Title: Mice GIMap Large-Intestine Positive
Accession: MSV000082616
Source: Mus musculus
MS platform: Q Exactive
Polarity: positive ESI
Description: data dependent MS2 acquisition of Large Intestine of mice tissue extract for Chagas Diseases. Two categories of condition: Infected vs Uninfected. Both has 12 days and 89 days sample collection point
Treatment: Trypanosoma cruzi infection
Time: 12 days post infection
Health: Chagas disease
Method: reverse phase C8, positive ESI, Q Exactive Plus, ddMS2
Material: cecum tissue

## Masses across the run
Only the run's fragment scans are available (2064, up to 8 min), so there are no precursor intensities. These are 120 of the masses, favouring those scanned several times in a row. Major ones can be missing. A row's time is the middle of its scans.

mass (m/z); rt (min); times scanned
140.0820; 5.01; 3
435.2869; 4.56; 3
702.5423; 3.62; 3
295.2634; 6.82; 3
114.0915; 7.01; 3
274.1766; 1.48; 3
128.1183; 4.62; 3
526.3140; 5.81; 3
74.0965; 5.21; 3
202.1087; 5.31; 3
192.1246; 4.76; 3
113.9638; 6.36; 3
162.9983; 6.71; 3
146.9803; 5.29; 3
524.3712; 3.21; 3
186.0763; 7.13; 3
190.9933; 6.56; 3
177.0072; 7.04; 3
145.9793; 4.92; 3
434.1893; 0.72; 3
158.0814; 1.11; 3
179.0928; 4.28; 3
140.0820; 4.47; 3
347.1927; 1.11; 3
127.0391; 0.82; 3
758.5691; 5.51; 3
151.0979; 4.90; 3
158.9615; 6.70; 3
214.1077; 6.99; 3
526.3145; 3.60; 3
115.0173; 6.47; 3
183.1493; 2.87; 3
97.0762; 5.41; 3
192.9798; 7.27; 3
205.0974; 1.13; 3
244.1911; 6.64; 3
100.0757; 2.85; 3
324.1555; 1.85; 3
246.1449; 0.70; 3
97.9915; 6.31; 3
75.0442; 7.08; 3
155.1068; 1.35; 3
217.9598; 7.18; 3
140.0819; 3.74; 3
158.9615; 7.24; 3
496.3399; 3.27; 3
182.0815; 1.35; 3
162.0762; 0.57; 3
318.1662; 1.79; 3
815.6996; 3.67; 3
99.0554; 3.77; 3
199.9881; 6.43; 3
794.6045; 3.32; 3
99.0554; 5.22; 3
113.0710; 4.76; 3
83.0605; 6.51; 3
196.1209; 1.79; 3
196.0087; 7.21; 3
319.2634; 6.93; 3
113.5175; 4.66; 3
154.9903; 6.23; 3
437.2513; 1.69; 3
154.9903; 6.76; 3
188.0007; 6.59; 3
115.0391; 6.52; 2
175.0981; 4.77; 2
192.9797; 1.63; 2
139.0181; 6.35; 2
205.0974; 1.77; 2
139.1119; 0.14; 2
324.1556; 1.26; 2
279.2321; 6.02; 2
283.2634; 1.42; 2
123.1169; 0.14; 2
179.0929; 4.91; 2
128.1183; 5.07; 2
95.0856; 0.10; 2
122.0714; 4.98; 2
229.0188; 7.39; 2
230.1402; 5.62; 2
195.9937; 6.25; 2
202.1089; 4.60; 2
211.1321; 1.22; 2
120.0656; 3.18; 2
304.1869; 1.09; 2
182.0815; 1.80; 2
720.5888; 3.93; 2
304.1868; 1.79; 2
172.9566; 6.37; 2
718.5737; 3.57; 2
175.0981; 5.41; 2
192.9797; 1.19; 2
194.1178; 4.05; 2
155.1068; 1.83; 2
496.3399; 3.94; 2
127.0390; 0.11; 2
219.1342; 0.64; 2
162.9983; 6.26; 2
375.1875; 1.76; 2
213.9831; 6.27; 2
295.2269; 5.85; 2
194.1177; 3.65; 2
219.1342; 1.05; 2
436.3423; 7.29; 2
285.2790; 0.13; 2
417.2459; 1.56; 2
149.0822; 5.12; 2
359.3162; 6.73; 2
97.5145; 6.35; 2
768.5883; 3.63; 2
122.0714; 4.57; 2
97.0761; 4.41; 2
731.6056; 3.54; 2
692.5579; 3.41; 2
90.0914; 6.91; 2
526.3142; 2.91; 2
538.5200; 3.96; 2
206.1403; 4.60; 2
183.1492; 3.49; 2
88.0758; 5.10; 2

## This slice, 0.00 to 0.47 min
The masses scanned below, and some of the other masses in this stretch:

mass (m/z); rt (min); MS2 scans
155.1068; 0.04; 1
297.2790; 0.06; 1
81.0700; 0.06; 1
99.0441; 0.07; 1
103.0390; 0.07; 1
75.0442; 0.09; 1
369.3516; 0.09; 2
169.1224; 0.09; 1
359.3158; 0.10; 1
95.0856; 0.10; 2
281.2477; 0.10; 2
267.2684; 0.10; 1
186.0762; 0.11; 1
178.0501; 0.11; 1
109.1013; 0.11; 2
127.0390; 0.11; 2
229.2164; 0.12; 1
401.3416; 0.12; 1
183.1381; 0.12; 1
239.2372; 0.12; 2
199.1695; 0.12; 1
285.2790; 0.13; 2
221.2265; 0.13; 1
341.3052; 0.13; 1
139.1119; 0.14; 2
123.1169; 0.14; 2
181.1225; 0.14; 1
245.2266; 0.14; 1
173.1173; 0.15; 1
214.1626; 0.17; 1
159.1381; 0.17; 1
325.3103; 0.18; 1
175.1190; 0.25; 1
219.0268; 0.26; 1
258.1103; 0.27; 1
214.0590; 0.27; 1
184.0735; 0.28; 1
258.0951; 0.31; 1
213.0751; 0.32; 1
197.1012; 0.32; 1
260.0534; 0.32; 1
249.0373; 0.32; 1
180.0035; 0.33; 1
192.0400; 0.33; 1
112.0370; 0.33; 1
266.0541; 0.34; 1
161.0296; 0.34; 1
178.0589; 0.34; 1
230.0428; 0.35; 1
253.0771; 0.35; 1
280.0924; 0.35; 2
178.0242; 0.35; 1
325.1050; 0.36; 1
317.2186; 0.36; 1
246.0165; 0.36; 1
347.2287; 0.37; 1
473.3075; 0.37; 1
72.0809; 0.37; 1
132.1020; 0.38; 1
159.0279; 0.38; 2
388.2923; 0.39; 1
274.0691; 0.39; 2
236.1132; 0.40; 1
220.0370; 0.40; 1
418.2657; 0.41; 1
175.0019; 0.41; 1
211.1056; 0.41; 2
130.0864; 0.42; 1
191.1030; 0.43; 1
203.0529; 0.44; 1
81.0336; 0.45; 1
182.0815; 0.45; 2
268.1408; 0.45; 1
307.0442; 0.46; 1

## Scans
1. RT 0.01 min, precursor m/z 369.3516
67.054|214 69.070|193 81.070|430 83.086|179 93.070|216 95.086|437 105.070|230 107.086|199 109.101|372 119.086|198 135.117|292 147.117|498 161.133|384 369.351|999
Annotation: Ion formula C27H45+; adduct and structure open. Class: Steroids and steroid derivatives.
Peaks: m/z 369.351 C27H45+ precursor | m/z 161.133 C12H17+ | m/z 147.117 C11H15+ | m/z 135.117 C10H15+ | m/z 119.086 C9H11+ | m/z 109.101 C8H13+ | m/z 107.086 C8H11+ | m/z 105.070 C8H9+ | m/z 95.086 C7H11+ | m/z 93.070 C7H9+ | m/z 83.086 C6H11+ | m/z 81.070 C6H9+ | m/z 69.070 C5H9+ | m/z 67.054 C5H7+

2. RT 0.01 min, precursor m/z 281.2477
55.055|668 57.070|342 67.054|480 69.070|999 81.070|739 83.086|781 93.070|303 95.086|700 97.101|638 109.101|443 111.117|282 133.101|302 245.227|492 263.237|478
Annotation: Ion formula C18H33O2+; adduct and structure open. Class: Fatty Acyls.
Peaks: m/z 263.237 C18H31O+ (H2O lost) | m/z 245.227 C18H29+ (2 H2O lost) | m/z 133.101 C10H13+ | m/z 111.117 C8H15+ | m/z 109.101 C8H13+ | m/z 97.101 C7H13+ | m/z 95.086 C7H11+ | m/z 93.070 C7H9+ | m/z 83.086 C6H11+ | m/z 81.070 C6H9+ | m/z 69.070 C5H9+ | m/z 67.054 C5H7+ | m/z 57.070 C4H9+ | m/z 55.055 C4H7+

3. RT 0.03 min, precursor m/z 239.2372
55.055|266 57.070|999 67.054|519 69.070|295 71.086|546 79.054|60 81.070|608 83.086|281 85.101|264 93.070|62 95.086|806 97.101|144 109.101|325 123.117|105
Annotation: Ion formula C16H31O+; adduct and structure open. Class: Fatty Acyls.
Peaks: m/z 123.117 C9H15+ | m/z 109.101 C8H13+ | m/z 97.101 C7H13+ | m/z 95.086 C7H11+ | m/z 93.070 C7H9+ | m/z 85.101 C6H13+ | m/z 83.086 C6H11+ | m/z 81.070 C6H9+ | m/z 79.054 C6H7+ | m/z 71.086 C5H11+ | m/z 69.070 C5H9+ | m/z 67.054 C5H7+ | m/z 57.070 C4H9+ | m/z 55.055 C4H7+

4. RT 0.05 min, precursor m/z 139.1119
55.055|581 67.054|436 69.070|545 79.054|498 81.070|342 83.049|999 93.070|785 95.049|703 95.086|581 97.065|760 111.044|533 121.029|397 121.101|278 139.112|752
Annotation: Precursor ion composition C9H15O+; no structure assigned.
Peaks: m/z 139.112 C9H15O+ precursor | m/z 121.101 C9H13+ (H2O lost) | m/z 97.065 C6H9O+ (C3H6 lost) | m/z 95.086 C7H11+ (C2H4O lost) | m/z 95.049 C6H7O+ (C3H8 lost) | m/z 93.070 C7H9+ (C2H6O lost) | m/z 83.049 C5H7O+ (C4H8 lost) | m/z 81.070 C6H9+ (C3H6O lost) | m/z 79.054 C6H7+ (C3H8O lost) | m/z 69.070 C5H9+ (C4H6O lost) | m/z 67.054 C5H7+ (C4H8O lost) | m/z 55.055 C4H7+ (C5H8O lost)

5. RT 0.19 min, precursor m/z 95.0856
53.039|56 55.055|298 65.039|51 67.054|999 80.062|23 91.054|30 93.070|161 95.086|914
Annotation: Ion formula C7H11+; adduct and structure open.
Peaks: m/z 95.086 C7H11+ precursor | m/z 67.054 C5H7+ (C2H4 lost) | m/z 65.039 C5H5+ (C2H6 lost) | m/z 55.055 C4H7+ (C3H4 lost) | m/z 53.039 C4H5+ (C3H6 lost)

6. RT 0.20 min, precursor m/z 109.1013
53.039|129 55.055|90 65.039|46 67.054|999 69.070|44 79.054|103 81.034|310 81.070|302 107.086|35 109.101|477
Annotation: Ion formula C8H13+; adduct and structure open.
Peaks: m/z 109.101 C8H13+ precursor | m/z 81.070 C6H9+ (C2H4 lost) | m/z 79.054 C6H7+ (C2H6 lost) | m/z 69.070 C5H9+ (C3H4 lost) | m/z 67.054 C5H7+ (C3H6 lost) | m/z 65.039 C5H5+ (C3H8 lost) | m/z 55.055 C4H7+ (C4H6 lost) | m/z 53.039 C4H5+ (C4H8 lost)

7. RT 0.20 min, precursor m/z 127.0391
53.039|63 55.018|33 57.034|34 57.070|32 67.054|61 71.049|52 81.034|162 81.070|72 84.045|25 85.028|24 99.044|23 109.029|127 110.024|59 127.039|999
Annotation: Ion formula C6H7O3+; adduct and structure open.
Peaks: m/z 127.039 C6H7O3+ precursor | m/z 109.029 C6H5O2+ (H2O lost) | m/z 99.044 C5H7O2+ (CO lost) | m/z 85.028 C4H5O2+ (C2H2O lost) | m/z 81.034 C5H5O+ (CH2O2 lost) | m/z 71.049 C4H7O+ (C2O2 lost) | m/z 57.034 C3H5O+ (C3H2O2 lost) | m/z 55.018 C3H3O+ (C3H4O2 lost) | m/z 53.039 C4H5+ (C2H2O3 lost)

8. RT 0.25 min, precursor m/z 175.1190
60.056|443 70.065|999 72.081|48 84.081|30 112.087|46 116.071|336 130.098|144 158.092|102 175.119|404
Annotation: C6H14N4O2, seen as [M+H]+. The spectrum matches Arginine, N=C(N)NCCCC(N)C(=O)O (MSI level 2). Stereochemistry is not determined. (Organic acids and derivatives / Carboxylic acids and derivatives).
Peaks: m/z 175.119 C6H15N4O2+ precursor | m/z 158.092 C6H12N3O2+ (NH3 lost) | m/z 130.098 C5H12N3O+ (CH3NO lost) | m/z 116.071 C5H10NO2+ (CH5N3 lost) | m/z 112.087 C5H10N3+ (CH5NO2 lost) | m/z 72.081 C4H10N+ | m/z 70.065 C4H8N+

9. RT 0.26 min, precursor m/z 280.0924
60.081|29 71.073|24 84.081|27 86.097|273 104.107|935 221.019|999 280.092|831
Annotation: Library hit: Glycero-3-phosphocholine; C8H20NO6P; [M+Na]+; C[N+](C)(C)CCOP(=O)([O-])OCC(O)CO. Class: Glycerophospholipids.
Peaks: m/z 280.092 C8H20NNaO6P+ precursor | m/z 221.019 C5H11NaO6P+ (C3H9N lost) | m/z 104.107 C5H14NO+ choline | m/z 86.097 C5H12N+ | m/z 60.081 C3H10N+ protonated trimethylamine

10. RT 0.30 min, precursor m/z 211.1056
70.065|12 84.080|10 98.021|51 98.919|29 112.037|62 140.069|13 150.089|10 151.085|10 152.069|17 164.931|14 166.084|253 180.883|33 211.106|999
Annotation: Likely formula C8H16N2O3 ([M+Na]+, ion C8H16N2NaO3+).
Peaks: m/z 211.106 C8H16N2NaO3+ precursor | m/z 166.084 C7H13NNaO2+ (CH3NO lost) | m/z 152.069 C6H11NNaO2+ (C2H5NO lost) | m/z 150.089 C7H13NNaO+ (CH3NO2 lost) | m/z 140.069 C5H11NNaO2+ (C3H5NO lost) | m/z 112.037 C3H7NNaO2+ (C5H9NO lost) | m/z 98.021 C2H5NNaO2+ | m/z 70.065 C4H8N+

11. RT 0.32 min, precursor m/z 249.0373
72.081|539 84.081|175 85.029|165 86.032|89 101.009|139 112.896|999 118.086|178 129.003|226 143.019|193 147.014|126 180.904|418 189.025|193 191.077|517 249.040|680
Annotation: Small ions: 85.029 C4H5O2+, 72.081 C4H10N+.

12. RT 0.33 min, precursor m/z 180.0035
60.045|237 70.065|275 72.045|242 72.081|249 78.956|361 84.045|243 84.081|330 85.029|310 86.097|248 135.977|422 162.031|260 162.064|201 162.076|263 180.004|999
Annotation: Not annotated.

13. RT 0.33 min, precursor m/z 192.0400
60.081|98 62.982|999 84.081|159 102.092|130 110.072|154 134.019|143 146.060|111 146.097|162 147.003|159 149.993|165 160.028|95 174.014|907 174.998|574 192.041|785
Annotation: Mass differences fit C3H6 to 149.993.

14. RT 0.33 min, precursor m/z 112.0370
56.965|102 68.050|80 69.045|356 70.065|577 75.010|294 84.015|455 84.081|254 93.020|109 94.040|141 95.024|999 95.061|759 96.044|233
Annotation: Ion formula C3H7NNaO2+; adduct and structure open. May be an in-source fragment.

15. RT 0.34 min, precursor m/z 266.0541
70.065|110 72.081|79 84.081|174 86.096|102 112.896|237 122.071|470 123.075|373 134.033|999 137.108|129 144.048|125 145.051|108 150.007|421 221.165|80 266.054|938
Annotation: [M+K]+ of C9H13N3O4; best candidate, uncertain: Deoxycytidine, N=c1ccn(C2CC(O)C(CO)O2)c(O)n1.
Peaks: m/z 266.054 C9H13KN3O4+ precursor | m/z 150.007 C4H5KN3O+ | m/z 145.051 C9H7NO+• | m/z 137.108 C8H13N2+ | m/z 122.071 C6H8N3+ | m/z 86.096 C5H12N+ | m/z 84.081 C5H10N+ | m/z 72.081 C4H10N+ | m/z 70.065 C4H8N+
Candidates for C9H13N3O4 [M+K]+, with the chance of each: Deoxycytidine, N=c1ccn(C2CC(O)C(CO)O2)c(O)n1, p=63% | none of these, p=37%

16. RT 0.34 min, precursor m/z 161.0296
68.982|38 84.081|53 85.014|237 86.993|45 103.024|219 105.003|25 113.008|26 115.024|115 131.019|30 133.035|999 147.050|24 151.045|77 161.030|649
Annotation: Reads as magnesium adduct ion (MgC4H9O5+).

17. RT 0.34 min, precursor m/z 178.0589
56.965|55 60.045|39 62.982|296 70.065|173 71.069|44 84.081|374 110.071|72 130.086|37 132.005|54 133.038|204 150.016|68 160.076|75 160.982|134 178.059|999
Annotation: Ion formula C6H9N3NaO2+; adduct and structure open.

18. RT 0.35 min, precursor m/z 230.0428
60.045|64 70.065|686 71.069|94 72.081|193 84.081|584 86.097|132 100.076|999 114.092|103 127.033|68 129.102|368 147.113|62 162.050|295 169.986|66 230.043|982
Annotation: Small ions: 72.081 C4H10N+, 70.065 C4H8N+, 60.045 C2H6NO+. Ranked ion formulas (unconfirmed): C5H13NO7P+ 0.16.

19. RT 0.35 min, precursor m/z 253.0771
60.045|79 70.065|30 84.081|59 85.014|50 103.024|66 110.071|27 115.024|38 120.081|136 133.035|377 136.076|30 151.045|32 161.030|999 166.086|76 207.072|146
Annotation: Mass differences fit CH2O2 to 207.072. Small ions: 120.081 C8H10N+, 84.081 C5H10N+, 60.045 C2H6NO+.

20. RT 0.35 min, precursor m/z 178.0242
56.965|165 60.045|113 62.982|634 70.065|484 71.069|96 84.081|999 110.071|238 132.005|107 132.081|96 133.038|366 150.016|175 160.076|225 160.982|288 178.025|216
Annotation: No confident match or formula.

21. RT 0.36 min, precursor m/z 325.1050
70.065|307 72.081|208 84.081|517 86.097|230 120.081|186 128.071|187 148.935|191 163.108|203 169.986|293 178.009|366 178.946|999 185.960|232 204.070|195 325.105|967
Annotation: Small ions: 163.108 C6H15N2O3+, 128.071 C6H10NO2+, 120.081 C8H10N+, 86.097 C5H12N+, 84.081 C5H10N+, 72.081 C4H10N+, 70.065 C4H8N+.

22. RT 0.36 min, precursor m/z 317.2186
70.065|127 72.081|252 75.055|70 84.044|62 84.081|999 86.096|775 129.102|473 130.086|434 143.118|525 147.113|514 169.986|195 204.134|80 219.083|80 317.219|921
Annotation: [M+H]+ of C14H28N4O4; a weak lead is glycylisoleucyllysine, CCC(C)C(NC(=O)CN)C(=O)NC(CCCCN)C(=O)O or something close to it. Class: Polypeptides.
Peaks: m/z 317.219 C14H29N4O4+ precursor | m/z 204.134 C8H18N3O3+ | m/z 147.113 C6H15N2O2+ | m/z 143.118 C7H15N2O+ | m/z 130.086 C6H12NO2+ | m/z 129.102 C6H13N2O+ | m/z 86.096 C5H12N+ | m/z 84.081 C5H10N+ | m/z 84.044 C4H6NO+ | m/z 75.055 C2H7N2O+ | m/z 72.081 C4H10N+ | m/z 70.065 C4H8N+
Candidates for C14H28N4O4 [M+H]+, with the chance of each: glycylisoleucyllysine, CCC(C)C(NC(=O)CN)C(=O)NC(CCCCN)C(=O)O, p=9% | glycylleucyllysine, CC(C)CC(NC(=O)CN)C(=O)NC(CCCCN)C(=O)O, p=4% | none of these, p=87%

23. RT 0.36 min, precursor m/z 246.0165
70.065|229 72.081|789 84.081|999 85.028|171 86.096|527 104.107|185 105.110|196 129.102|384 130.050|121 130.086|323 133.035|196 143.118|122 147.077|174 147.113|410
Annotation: Small ions: 130.050 C5H8NO3+, 85.028 C4H5O2+, 70.065 C4H8N+.

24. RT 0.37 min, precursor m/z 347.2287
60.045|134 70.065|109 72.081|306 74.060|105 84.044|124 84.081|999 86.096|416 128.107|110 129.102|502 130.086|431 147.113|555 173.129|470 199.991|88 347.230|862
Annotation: Likely formula C15H30N4O5 ([M+H]+, ion C15H31N4O5+). Class: Polypeptides.
Peaks: m/z 347.230 C15H31N4O5+ precursor | m/z 173.129 C8H17N2O2+ | m/z 147.113 C6H15N2O2+ | m/z 130.086 C6H12NO2+ | m/z 129.102 C6H13N2O+ | m/z 128.107 C7H14NO+ | m/z 86.096 C5H12N+ | m/z 84.081 C5H10N+ | m/z 84.044 C4H6NO+ | m/z 74.060 C3H8NO+ | m/z 72.081 C4H10N+ | m/z 70.065 C4H8N+ | m/z 60.045 C2H6NO+
Candidates for C15H30N4O5 [M+H]+, with the chance of each: isoleucylseryllysine, CCC(C)C(N)C(=O)NC(CO)C(=O)NC(CCCCN)C(=O)O, p=13% | Leu-Ser-Lys, CC(C)CC(N)C(=O)NC(CO)C(=O)NC(CCCCN)C(=O)O, p=9% | serylisoleucyllysine, CCC(C)C(NC(=O)C(N)CO)C(=O)NC(CCCCN)C(=O)O, p=6% | serylleucyllysine, CC(C)CC(NC(=O)C(N)CO)C(=O)NC(CCCCN)C(=O)O, p=5% | none of these, p=67%

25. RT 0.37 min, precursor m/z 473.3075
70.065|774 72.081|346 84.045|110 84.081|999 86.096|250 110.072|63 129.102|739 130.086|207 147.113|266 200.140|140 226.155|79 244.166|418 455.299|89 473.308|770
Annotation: Likely formula C21H40N6O6 ([M+H]+, ion C21H41N6O6+).
Peaks: m/z 473.308 C21H41N6O6+ precursor | m/z 455.299 C21H39N6O5+ (H2O lost) | m/z 244.166 C11H22N3O3+ | m/z 226.155 C11H20N3O2+ | m/z 200.140 C9H18N3O2+ | m/z 147.113 C6H15N2O2+ | m/z 130.086 C6H12NO2+ | m/z 129.102 C6H13N2O+ | m/z 110.072 C5H8N3+ | m/z 86.096 C5H12N+ | m/z 84.081 C5H10N+ | m/z 84.045 C4H6NO+ | m/z 72.081 C4H10N+ | m/z 70.065 C4H8N+

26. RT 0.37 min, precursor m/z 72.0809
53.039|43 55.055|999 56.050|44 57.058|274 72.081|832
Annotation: Ion formula C4H10N+; adduct and structure open. May be an in-source fragment.
Peaks: m/z 72.081 C4H10N+ precursor | m/z 56.050 C3H6N+ (CH4 lost) | m/z 55.055 C4H7+ (NH3 lost)

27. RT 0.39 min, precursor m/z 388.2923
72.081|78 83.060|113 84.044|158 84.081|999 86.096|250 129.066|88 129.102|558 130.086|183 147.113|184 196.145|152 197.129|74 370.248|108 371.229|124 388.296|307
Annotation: [M+H]+ of C18H37N5O4; a weak lead is Lys-Lys-Leu, CC(C)CC(NC(=O)C(CCCCN)NC(=O)C(N)CCCCN)C(=O)O or something close to it.
Peaks: m/z 388.296 C18H38N5O4+ precursor | m/z 197.129 C10H17N2O2+ | m/z 196.145 C10H18N3O+ | m/z 147.113 C6H15N2O2+ | m/z 130.086 C6H12NO2+ | m/z 129.102 C6H13N2O+ | m/z 129.066 C5H9N2O2+ | m/z 86.096 C5H12N+ | m/z 84.081 C5H10N+ | m/z 84.044 C4H6NO+ | m/z 83.060 C4H7N2+ | m/z 72.081 C4H10N+

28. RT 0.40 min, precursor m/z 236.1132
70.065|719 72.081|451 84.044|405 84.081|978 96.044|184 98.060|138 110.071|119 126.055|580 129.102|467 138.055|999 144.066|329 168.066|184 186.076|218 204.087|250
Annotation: [M+H]+ of C9H17NO6; a weak lead is Methyl 2-acetamido-2-deoxy-glucopyranoside, COC1OC(CO)C(O)C(O)C1NC(C)=O or something close to it. Class: Organooxygen compounds.
Peaks: m/z 204.087 C8H14NO5+ (CH4O lost) | m/z 186.076 C8H12NO4+ | m/z 168.066 C8H10NO3+ | m/z 144.066 C6H10NO3+ (C3H8O3 lost) | m/z 138.055 C7H8NO2+ | m/z 126.055 C6H8NO2+ | m/z 98.060 C5H8NO+ | m/z 96.044 C5H6NO+ | m/z 84.081 C5H10N+ | m/z 84.044 C4H6NO+ | m/z 72.081 C4H10N+ | m/z 70.065 C4H8N+
Candidates for C9H17NO6 [M+H]+, with the chance of each: Methyl 2-acetamido-2-deoxy-glucopyranoside, COC1OC(CO)C(O)C(O)C1NC(C)=O, p=20% | COC1C(O)C(CO)OC(O)C1NC(C)=O, p=3% | none of these, p=77%

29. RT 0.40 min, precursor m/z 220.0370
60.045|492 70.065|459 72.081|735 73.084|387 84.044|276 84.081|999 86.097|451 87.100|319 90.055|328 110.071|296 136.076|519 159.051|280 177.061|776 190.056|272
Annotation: [M+K]+ of C9H11NO3; best candidate, uncertain: Tyrosine, NC(Cc1ccc(O)cc1)C(=O)O.

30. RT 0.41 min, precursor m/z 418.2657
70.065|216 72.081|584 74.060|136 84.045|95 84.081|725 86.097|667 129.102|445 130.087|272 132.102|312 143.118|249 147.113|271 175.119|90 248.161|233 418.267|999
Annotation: Likely formula C18H35N5O6 ([M+H]+, ion C18H36N5O6+). Class: Polypeptides.
Peaks: m/z 418.267 C18H36N5O6+ precursor | m/z 248.161 C10H22N3O4+ | m/z 175.119 C6H15N4O2+ | m/z 147.113 C6H15N2O2+ | m/z 143.118 C7H15N2O+ | m/z 132.102 C6H14NO2+ | m/z 130.087 C6H12NO2+ | m/z 129.102 C6H13N2O+ | m/z 86.097 C5H12N+ | m/z 84.081 C5H10N+ | m/z 84.045 C4H6NO+ | m/z 74.060 C3H8NO+ | m/z 72.081 C4H10N+ | m/z 70.065 C4H8N+

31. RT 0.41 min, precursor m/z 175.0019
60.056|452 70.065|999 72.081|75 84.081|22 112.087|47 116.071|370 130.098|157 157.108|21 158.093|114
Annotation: Unassigned.

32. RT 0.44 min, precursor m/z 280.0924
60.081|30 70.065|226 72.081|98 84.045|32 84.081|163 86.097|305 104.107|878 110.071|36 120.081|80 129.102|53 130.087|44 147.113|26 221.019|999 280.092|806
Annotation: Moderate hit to Glycero-3-phosphocholine, C(O)C(O)COP(=O)([O-])OCC[N+](C)(C)C; C8H20NO6P as [M+Na]+. The formula is firmer than the structure. (Lipids and lipid-like molecules / Glycerophospholipids).
Peaks: m/z 280.092 C8H20NNaO6P+ precursor | m/z 221.019 C5H11NaO6P+ (C3H9N lost) | m/z 104.107 C5H14NO+ | m/z 86.097 C5H12N+ | m/z 60.081 C3H10N+

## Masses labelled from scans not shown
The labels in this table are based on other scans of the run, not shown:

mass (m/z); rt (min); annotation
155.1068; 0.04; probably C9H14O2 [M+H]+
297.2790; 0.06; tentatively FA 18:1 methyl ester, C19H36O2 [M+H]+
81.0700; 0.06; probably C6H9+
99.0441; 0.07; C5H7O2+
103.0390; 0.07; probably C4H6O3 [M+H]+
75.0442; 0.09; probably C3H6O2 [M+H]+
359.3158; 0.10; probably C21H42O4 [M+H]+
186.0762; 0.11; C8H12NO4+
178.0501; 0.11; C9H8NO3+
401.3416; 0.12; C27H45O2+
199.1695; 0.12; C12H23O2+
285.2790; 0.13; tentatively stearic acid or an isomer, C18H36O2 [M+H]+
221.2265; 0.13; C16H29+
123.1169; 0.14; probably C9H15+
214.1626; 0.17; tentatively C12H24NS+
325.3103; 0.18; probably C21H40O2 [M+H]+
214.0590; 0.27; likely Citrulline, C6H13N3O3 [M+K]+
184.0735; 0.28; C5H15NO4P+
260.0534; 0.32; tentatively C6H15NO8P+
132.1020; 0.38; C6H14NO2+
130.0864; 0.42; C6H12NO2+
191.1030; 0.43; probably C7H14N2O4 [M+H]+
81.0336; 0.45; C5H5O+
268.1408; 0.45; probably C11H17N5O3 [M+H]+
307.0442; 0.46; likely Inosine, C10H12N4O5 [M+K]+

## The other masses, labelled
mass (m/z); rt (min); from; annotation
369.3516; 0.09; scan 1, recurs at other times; C27H45+ (perhaps background, or a peak's tail)
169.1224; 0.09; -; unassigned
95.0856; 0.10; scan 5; C7H11+
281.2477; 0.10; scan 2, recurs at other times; C18H33O2+ (perhaps background, or a peak's tail)
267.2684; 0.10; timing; probably [M+H-H2O]+ of the molecule that gives 285.2790 (tentatively stearic acid or an isomer)
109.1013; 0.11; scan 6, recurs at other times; C8H13+ (perhaps background, or a peak's tail)
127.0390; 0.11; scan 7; C6H7O3+
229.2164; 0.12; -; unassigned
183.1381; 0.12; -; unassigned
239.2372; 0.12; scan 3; C16H31O+
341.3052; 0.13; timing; probably [M+H-H2O]+ of the molecule that gives 359.3158 (C21H42O4)
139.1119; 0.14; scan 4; C9H15O+
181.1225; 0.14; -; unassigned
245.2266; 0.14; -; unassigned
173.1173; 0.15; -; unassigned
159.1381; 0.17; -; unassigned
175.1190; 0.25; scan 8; putatively Arginine, C6H14N4O2 [M+H]+
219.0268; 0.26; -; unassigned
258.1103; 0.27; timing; probably [M+H]+ of the molecule that gives 280.0924 (putatively Glycero-3-phosphocholine)
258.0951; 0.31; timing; probably [M+Na]+ of the molecule that gives 236.1132 (tentatively Methyl 2-acetamido-2-deoxy-glucopyranoside or an isomer)
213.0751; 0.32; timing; probably [M+K]+ of the molecule that gives 175.1190 (putatively Arginine)
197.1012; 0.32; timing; probably [M+Na]+ of the molecule that gives 175.1190 (putatively Arginine)
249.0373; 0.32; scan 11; unassigned
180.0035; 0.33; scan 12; unassigned
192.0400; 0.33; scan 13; unassigned
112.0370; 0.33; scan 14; probably C3H7NNaO2+
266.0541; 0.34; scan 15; tentatively Deoxycytidine, C9H13N3O4 [M+K]+
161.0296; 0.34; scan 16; probably a magnesium adduct ion
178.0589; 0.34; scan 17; probably C6H9N3NaO2+
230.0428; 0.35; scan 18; unassigned
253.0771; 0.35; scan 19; unassigned
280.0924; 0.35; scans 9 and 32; putatively Glycero-3-phosphocholine, C8H20NO6P [M+Na]+
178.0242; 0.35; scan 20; unassigned
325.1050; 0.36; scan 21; unassigned
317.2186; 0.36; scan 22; tentatively glycylisoleucyllysine or an isomer, C14H28N4O4 [M+H]+
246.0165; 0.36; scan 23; unassigned
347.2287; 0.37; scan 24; probably C15H30N4O5 [M+H]+
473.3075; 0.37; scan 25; probably C21H40N6O6 [M+H]+
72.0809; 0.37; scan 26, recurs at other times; C4H10N+ (perhaps background, or a peak's tail)
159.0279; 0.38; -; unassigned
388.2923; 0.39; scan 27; tentatively Lys-Lys-Leu or an isomer, C18H37N5O4 [M+H]+
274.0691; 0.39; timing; probably [M+K]+ of the molecule that gives 236.1132 (tentatively Methyl 2-acetamido-2-deoxy-glucopyranoside or an isomer)
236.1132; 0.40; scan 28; tentatively Methyl 2-acetamido-2-deoxy-glucopyranoside or an isomer, C9H17NO6 [M+H]+
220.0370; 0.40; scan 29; tentatively Tyrosine, C9H11NO3 [M+K]+
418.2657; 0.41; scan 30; probably C18H35N5O6 [M+H]+
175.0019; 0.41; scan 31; unassigned
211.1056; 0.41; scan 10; probably C8H16N2O3 [M+Na]+
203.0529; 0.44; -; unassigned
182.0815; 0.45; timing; probably [M+H]+ of the molecule that gives 220.0370 (tentatively Tyrosine)

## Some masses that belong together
- At 0.10 min, 2 masses probably come from one molecule, C21H42O4: 359.3158 [M+H]+ and 341.3052 [M+H-H2O]+.
- At 0.13 min, 2 masses probably come from one molecule, tentatively stearic acid or an isomer (C18H36O2): 285.2790 [M+H]+ and 267.2684 [M+H-H2O]+.
- At 0.25 min, 3 masses probably come from one molecule, putatively Arginine (C6H14N4O2): 175.1190 [M+H]+, 197.1012 [M+Na]+ and 213.0751 [M+K]+.
- At 0.35 min, 2 masses probably come from one molecule, putatively Glycero-3-phosphocholine (C8H20NO6P): 280.0924 [M+Na]+ and 258.1103 [M+H]+.
- At 0.40 min, 3 masses probably come from one molecule, tentatively Methyl 2-acetamido-2-deoxy-glucopyranoside or an isomer (C9H17NO6): 236.1132 [M+H]+, 258.0951 [M+Na]+ and 274.0691 [M+K]+.
- At 0.40 min, 2 masses probably come from one molecule, tentatively Tyrosine (C9H11NO3): 220.0370 [M+K]+ and 182.0815 [M+H]+.